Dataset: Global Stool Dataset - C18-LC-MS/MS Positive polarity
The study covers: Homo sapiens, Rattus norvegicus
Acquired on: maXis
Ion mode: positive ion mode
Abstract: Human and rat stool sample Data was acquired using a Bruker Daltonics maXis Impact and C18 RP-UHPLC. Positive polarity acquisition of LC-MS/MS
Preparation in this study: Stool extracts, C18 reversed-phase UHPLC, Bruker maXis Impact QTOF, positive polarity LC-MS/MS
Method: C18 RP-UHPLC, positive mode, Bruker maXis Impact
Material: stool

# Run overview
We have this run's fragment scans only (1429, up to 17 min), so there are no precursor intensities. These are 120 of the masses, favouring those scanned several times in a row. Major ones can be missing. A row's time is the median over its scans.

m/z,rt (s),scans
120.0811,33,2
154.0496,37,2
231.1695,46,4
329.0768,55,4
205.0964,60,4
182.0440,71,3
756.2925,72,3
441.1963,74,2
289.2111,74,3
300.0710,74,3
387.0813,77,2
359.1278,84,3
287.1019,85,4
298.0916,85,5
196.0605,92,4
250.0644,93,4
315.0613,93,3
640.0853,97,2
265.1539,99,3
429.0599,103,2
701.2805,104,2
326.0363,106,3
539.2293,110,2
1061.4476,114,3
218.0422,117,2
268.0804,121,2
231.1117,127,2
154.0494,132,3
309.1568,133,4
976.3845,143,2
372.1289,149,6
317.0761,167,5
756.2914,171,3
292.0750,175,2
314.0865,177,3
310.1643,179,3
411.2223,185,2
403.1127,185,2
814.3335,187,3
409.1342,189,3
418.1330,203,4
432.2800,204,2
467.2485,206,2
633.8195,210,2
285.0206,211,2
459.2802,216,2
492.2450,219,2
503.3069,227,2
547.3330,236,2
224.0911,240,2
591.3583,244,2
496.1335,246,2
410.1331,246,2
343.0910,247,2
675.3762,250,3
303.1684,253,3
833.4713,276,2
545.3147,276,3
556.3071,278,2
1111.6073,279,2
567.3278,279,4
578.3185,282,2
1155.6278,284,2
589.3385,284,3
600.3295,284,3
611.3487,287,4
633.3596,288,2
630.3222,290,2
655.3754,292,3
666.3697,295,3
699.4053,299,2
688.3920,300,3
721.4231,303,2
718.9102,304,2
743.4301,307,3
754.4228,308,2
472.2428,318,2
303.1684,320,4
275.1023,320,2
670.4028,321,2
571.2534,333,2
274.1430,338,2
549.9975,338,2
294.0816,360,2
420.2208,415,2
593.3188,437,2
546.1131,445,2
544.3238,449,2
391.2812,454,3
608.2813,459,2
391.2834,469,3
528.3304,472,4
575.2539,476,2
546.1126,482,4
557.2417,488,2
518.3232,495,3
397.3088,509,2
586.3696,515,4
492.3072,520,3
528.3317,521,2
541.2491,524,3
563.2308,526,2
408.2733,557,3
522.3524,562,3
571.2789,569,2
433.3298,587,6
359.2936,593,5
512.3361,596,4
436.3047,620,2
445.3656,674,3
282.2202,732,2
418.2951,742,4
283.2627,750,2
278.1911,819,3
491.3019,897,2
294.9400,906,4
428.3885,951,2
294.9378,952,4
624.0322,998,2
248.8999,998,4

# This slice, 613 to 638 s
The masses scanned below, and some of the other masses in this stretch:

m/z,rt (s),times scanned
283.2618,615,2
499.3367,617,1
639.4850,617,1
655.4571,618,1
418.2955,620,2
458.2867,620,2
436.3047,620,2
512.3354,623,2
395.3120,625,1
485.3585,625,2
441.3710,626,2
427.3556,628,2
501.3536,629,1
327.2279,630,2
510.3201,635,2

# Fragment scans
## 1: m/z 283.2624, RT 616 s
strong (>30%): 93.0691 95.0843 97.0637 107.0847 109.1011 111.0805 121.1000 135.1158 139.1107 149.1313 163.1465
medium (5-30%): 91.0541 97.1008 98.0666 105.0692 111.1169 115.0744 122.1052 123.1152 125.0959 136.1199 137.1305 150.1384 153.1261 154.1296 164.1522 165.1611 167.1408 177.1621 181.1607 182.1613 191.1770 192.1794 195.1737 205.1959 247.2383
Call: Ion formula C18H35O2+; adduct and structure open. Estimated probability 1.00.
Peak assignments: 91.0541: C7H7+; 93.0691: C7H9+; 95.0843: C7H11+; 97.0637: C6H9O+; 97.1008: C7H13+; 105.0692: C8H9+; 107.0847: C8H11+; 109.1011: C8H13+; 111.0805: C7H11O+; 111.1169: C8H15+; 115.0744: C6H11O2+; 121.1000: C9H13+; 123.1152: C9H15+; 125.0959: C8H13O+; 135.1158: C10H15+; 137.1305: C10H17+; 139.1107: C9H15O+; 149.1313: C11H17+; 153.1261: C10H17O+; 167.1408: C11H19O+; 195.1737: C13H23O+ (loss of C5H12O); 205.1959: C15H25+; 247.2383: C18H31+ (loss of 2 H2O)

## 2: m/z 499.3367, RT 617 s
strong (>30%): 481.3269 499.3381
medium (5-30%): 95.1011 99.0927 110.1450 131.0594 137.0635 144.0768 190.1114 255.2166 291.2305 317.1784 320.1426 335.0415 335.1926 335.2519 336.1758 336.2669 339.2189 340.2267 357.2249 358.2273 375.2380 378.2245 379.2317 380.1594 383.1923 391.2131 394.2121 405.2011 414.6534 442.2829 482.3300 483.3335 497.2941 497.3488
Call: Best ion formula, uncertain: C29H48NaO5+. A better scan would help confirm this.

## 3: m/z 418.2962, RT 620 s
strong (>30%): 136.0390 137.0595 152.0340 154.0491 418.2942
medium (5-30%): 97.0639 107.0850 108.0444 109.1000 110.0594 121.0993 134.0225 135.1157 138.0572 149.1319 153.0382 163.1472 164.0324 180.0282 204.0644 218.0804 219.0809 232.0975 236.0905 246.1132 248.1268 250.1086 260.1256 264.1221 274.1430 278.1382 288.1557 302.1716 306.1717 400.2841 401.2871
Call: A weak lead: FA 18:1 amide of 5-aminosalicylic acid, C25H39NO4, [M+H]+. A better scan would help confirm this. Estimated probability 0.67.
Peak assignments: 97.0639: C6H9O+; 107.0850: C8H11+; 108.0444: C6H6NO+; 109.1000: C8H13+; 110.0594: C6H8NO+; 121.0993: C9H13+; 134.0225: C7H4NO2+; 135.1157: C10H15+; 136.0390: C7H6NO2+; 137.0595: C8H9O2+; 149.1319: C11H17+; 152.0340: C7H6NO3+; 154.0491: C7H8NO3+; 163.1472: C12H19+; 164.0324: C8H6NO3+; 180.0282: C8H6NO4+; 204.0644: C11H10NO3+; 218.0804: C12H12NO3+; 232.0975: C13H14NO3+; 236.0905: C12H14NO4+; 246.1132: C14H16NO3+; 248.1268: C14H18NO3+; 250.1086: C13H16NO4+; 260.1256: C15H18NO3+; 264.1221: C14H18NO4+; 274.1430: C16H20NO3+; 278.1382: C15H20NO4+; 288.1557: C17H22NO3+; 302.1716: C18H24NO3+; 400.2841: C25H38NO3+ (loss of H2O); 418.2942: C25H40NO4+ precursor

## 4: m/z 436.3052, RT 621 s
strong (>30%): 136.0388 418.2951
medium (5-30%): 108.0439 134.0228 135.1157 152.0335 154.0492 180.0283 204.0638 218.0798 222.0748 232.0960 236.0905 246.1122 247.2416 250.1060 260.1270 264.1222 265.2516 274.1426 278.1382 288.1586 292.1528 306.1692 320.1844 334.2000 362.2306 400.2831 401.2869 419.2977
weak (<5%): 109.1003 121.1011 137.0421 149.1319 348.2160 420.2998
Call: Ion formula C25H42NO5+; adduct and structure open. Estimated probability 1.00.
Peak assignments: 108.0439: C6H6NO+; 109.1003: C8H13+; 121.1011: C9H13+; 134.0228: C7H4NO2+; 135.1157: C10H15+; 136.0388: C7H6NO2+; 149.1319: C11H17+; 152.0335: C7H6NO3+; 154.0492: C7H8NO3+; 180.0283: C8H6NO4+; 204.0638: C11H10NO3+; 218.0798: C12H12NO3+; 222.0748: C11H12NO4+; 232.0960: C13H14NO3+; 236.0905: C12H14NO4+; 247.2416: C18H31+; 250.1060: C13H16NO4+; 264.1222: C14H18NO4+; 265.2516: C18H33O+; 278.1382: C15H20NO4+; 292.1528: C16H22NO4+; 306.1692: C17H24NO4+; 320.1844: C18H26NO4+; 334.2000: C19H28NO4+; 362.2306: C21H32NO4+ (loss of C4H10O); 400.2831: C25H38NO3+ (loss of 2 H2O); 418.2951: C25H40NO4+ (loss of H2O)

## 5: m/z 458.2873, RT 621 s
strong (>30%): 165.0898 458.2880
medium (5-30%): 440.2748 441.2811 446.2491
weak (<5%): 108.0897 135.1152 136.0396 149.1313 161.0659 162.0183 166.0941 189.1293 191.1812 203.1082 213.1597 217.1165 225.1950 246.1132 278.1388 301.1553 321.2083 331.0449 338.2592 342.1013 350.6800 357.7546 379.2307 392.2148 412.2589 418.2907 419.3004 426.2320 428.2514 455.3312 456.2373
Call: Ion C25H41NNaO5+, likely [M+Na]+ of C25H41NO5; structure open. This ion alone may not settle the call. Estimated probability 0.93.
Peak assignments: 136.0396: C7H6NO2+; 149.1313: C11H17+; 165.0898: C10H13O2+; 217.1165: C12H18NaO2+; 246.1132: C14H16NO3+; 278.1388: C15H20NO4+; 440.2748: C25H39NNaO4+ (loss of H2O); 458.2880: C25H41NNaO5+ precursor

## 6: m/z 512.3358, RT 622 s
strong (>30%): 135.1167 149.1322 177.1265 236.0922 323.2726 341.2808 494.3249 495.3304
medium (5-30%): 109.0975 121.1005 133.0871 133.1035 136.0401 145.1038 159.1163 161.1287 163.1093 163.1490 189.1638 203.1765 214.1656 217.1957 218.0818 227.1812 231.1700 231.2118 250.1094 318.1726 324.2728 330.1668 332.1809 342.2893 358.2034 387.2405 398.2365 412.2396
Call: Ion C31H46NO5+, likely [M+H]+ of C31H45NO5; structure open. Estimated probability 0.94.
Peak assignments: 121.1005: C9H13+; 135.1167: C10H15+; 136.0401: C7H6NO2+; 149.1322: C11H17+; 159.1163: C12H15+; 163.1093: C11H15O+; 163.1490: C12H19+; 177.1265: C12H17O+; 189.1638: C14H21+; 203.1765: C15H23+; 217.1957: C16H25+; 218.0818: C12H12NO3+; 231.2118: C17H27+; 236.0922: C12H14NO4+; 323.2726: C24H35+; 330.1668: C19H24NO4+; 332.1809: C19H26NO4+; 341.2808: C24H37O+; 494.3249: C31H44NO4+ (loss of H2O)
Structure candidates for C31H45NO5 [M+H]+, most likely first: CC(CCC(=O)Nc1ccc(O)c(C(=O)O)c1)C1CCC2C3CCC4CC(O)CCC4(C)C3CCC12C (in silico) 0.20; CC(CCC(=O)Nc1ccc(O)c(C(=O)O)c1)C1CCC2C3C(O)CC4CCCCC4(C)C3CCC12C 0.05; other 0.75

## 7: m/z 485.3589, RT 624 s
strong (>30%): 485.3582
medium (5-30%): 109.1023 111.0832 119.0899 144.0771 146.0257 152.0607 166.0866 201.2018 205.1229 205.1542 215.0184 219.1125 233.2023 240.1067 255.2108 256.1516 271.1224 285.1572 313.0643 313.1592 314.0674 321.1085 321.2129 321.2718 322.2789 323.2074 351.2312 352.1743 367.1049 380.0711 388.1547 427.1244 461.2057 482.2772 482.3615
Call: Best ion formula, uncertain: C31H49O4+. A better scan would help confirm this.

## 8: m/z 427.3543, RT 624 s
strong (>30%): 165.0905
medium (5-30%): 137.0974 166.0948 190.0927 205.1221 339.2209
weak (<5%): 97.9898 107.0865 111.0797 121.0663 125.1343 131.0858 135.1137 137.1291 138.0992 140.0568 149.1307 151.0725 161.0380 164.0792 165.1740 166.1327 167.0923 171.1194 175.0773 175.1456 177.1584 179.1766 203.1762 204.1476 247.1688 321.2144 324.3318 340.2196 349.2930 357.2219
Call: Ion C29H47O2+, likely [M+H]+ of C29H46O2; structure open. Estimated probability 0.80.
Peak assignments: 165.0905: C10H13O2+; 205.1221: C13H17O2+

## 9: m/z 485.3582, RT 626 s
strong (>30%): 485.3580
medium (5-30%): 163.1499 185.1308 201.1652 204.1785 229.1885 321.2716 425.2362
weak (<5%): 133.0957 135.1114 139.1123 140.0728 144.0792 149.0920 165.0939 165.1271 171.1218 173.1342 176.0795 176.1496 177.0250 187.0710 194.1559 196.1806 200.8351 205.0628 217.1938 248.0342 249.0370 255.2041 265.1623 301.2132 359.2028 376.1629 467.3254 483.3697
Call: Best ion formula, uncertain: C31H49O4+. A better scan would help confirm this.

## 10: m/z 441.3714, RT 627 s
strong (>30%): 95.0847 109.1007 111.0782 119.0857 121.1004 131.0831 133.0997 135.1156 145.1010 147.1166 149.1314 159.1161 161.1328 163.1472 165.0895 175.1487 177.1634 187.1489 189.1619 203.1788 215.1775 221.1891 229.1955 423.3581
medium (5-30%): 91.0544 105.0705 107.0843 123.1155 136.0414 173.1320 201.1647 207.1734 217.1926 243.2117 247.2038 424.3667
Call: C30H48O2, [M+H]+: Soyaspongenol C or an isomer (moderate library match). CC1(C)C=CC2(C)CCC3(C)C(=CCC4C5(C)CCC(O)C(C)(CO)C5CCC43C)C2C1.
Peak assignments: 95.0847: C7H11+; 105.0705: C8H9+; 107.0843: C8H11+; 109.1007: C8H13+; 111.0782: C7H11O+; 119.0857: C9H11+; 121.1004: C9H13+; 123.1155: C9H15+; 131.0831: C10H11+; 133.0997: C10H13+; 135.1156: C10H15+; 145.1010: C11H13+; 147.1166: C11H15+; 149.1314: C11H17+; 159.1161: C12H15+; 161.1328: C12H17+; 163.1472: C12H19+; 173.1320: C13H17+; 175.1487: C13H19+; 177.1634: C13H21+; 187.1489: C14H19+; 189.1619: C14H21+; 201.1647: C15H21+; 203.1788: C15H23+; 215.1775: C16H23+; 217.1926: C16H25+; 221.1891: C15H25O+; 229.1955: C17H25+; 247.2038: C17H27O+; 423.3581: C30H47O+ (loss of H2O)

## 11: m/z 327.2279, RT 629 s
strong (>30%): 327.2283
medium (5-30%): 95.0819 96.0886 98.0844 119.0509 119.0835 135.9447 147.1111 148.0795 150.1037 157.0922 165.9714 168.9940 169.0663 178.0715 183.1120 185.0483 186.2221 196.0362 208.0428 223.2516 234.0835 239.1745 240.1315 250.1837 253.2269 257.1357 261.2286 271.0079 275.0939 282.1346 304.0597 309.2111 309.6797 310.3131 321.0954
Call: Best ion formula, uncertain: C20H32NaO2+. A better scan would help confirm this.

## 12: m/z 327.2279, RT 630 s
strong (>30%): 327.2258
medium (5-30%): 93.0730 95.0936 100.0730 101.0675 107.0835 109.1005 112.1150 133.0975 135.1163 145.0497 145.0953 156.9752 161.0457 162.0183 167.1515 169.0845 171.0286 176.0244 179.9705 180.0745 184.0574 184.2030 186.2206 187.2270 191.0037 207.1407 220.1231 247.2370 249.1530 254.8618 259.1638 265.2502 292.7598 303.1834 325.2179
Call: Best ion formula, uncertain: C20H32NaO2+. A better scan would help confirm this.

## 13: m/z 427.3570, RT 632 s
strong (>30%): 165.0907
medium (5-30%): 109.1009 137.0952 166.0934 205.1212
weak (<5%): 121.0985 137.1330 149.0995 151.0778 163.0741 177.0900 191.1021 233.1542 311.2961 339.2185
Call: Ion C29H47O2+, likely [M+H]+ of C29H46O2; structure open. Estimated probability 0.72.
Peak assignments: 109.1009: C8H13+; 137.0952: C9H13O+; 137.1330: C10H17+; 165.0907: C10H13O2+; 205.1212: C13H17O2+

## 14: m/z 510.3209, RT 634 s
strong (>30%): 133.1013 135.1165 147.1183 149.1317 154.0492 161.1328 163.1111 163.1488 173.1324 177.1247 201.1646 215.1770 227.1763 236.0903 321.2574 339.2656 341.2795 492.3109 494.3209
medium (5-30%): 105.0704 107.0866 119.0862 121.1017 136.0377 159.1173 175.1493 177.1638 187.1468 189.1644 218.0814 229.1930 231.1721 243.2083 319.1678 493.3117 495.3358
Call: Best ion formula, uncertain: C31H44NO5+. Estimated probability 0.70.
Peak assignments: 105.0704: C8H9+; 107.0866: C8H11+; 119.0862: C9H11+; 121.1017: C9H13+; 133.1013: C10H13+; 135.1165: C10H15+; 136.0377: C7H6NO2+; 149.1317: C11H17+; 154.0492: C7H8NO3+; 159.1173: C12H15+; 161.1328: C12H17+; 163.1111: C11H15O+; 163.1488: C12H19+; 173.1324: C13H17+; 177.1247: C12H17O+; 177.1638: C13H21+; 187.1468: C14H19+; 189.1644: C14H21+; 201.1646: C15H21+; 215.1770: C16H23+; 218.0814: C12H12NO3+; 227.1763: C17H23+; 229.1930: C17H25+; 231.1721: C16H23O+; 236.0903: C12H14NO4+; 243.2083: C18H27+; 319.1678: C22H23O2+; 321.2574: C24H33+; 339.2656: C24H35O+; 341.2795: C24H37O+; 492.3109: C31H42NO4+ (loss of H2O)
Structure candidates for C31H45NO6 [M+H-H2O]+, most likely first: CC(CCC(=O)Nc1ccc(O)c(C(=O)O)c1)C1CCC2C3CCC4CC(O)CCC4(C)C3CC(O)C12C (in silico) 0.20; other 0.80

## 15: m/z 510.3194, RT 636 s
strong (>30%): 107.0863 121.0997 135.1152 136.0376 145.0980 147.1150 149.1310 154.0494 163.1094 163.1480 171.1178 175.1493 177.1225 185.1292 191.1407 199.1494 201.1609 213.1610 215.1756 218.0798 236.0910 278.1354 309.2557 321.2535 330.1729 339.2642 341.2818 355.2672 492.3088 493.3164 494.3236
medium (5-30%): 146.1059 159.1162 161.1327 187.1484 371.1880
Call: Best ion formula, uncertain: C31H44NO5+. A better scan would help confirm this. Estimated probability 0.69.
Peak assignments: 107.0863: C8H11+; 121.0997: C9H13+; 135.1152: C10H15+; 136.0376: C7H6NO2+; 147.1150: C11H15+; 149.1310: C11H17+; 154.0494: C7H8NO3+; 159.1162: C12H15+; 161.1327: C12H17+; 163.1094: C11H15O+; 163.1480: C12H19+; 187.1484: C14H19+; 191.1407: C13H19O+; 201.1609: C15H21+; 213.1610: C16H21+; 218.0798: C12H12NO3+; 236.0910: C12H14NO4+; 278.1354: C15H20NO4+; 309.2557: C23H33+; 321.2535: C24H33+; 339.2642: C24H35O+; 341.2818: C24H37O+; 492.3088: C31H42NO4+ (loss of H2O)
Structure candidates for C31H45NO6 [M+H-H2O]+, most likely first: CC(CCC(=O)Nc1ccc(O)c(C(=O)O)c1)C1CCC2C3CCC4CC(O)CCC4(C)C3CC(O)C12C (in silico) 0.12; other 0.88

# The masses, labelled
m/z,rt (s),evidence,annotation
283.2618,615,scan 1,C18H35O2+
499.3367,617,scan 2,tentatively C29H48NaO5+
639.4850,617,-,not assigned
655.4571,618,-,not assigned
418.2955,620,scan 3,"tentatively FA 18:1 amide of 5-aminosalicylic acid, C25H39NO4 [M+H]+"
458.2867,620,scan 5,probably C25H41NO5 [M+Na]+
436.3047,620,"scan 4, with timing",probably [M+H]+ of the molecule that gives 458.2867 (C25H41NO5)
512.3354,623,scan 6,probably C31H45NO5 [M+H]+
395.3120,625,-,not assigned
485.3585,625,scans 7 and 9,tentatively C31H49O4+
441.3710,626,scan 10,"tentatively Soyaspongenol C or an isomer, C30H48O2 [M+H]+"
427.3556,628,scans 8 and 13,probably C29H46O2 [M+H]+
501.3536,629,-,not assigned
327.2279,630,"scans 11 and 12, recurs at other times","tentatively C20H32NaO2+ (perhaps background, or a peak's tail)"
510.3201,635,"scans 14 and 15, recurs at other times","tentatively C31H44NO5+ (perhaps background, or a peak's tail)"

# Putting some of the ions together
- At 620 s, 2 masses probably come from one molecule, C25H41NO5: 458.2867 [M+Na]+ and 436.3047 [M+H]+.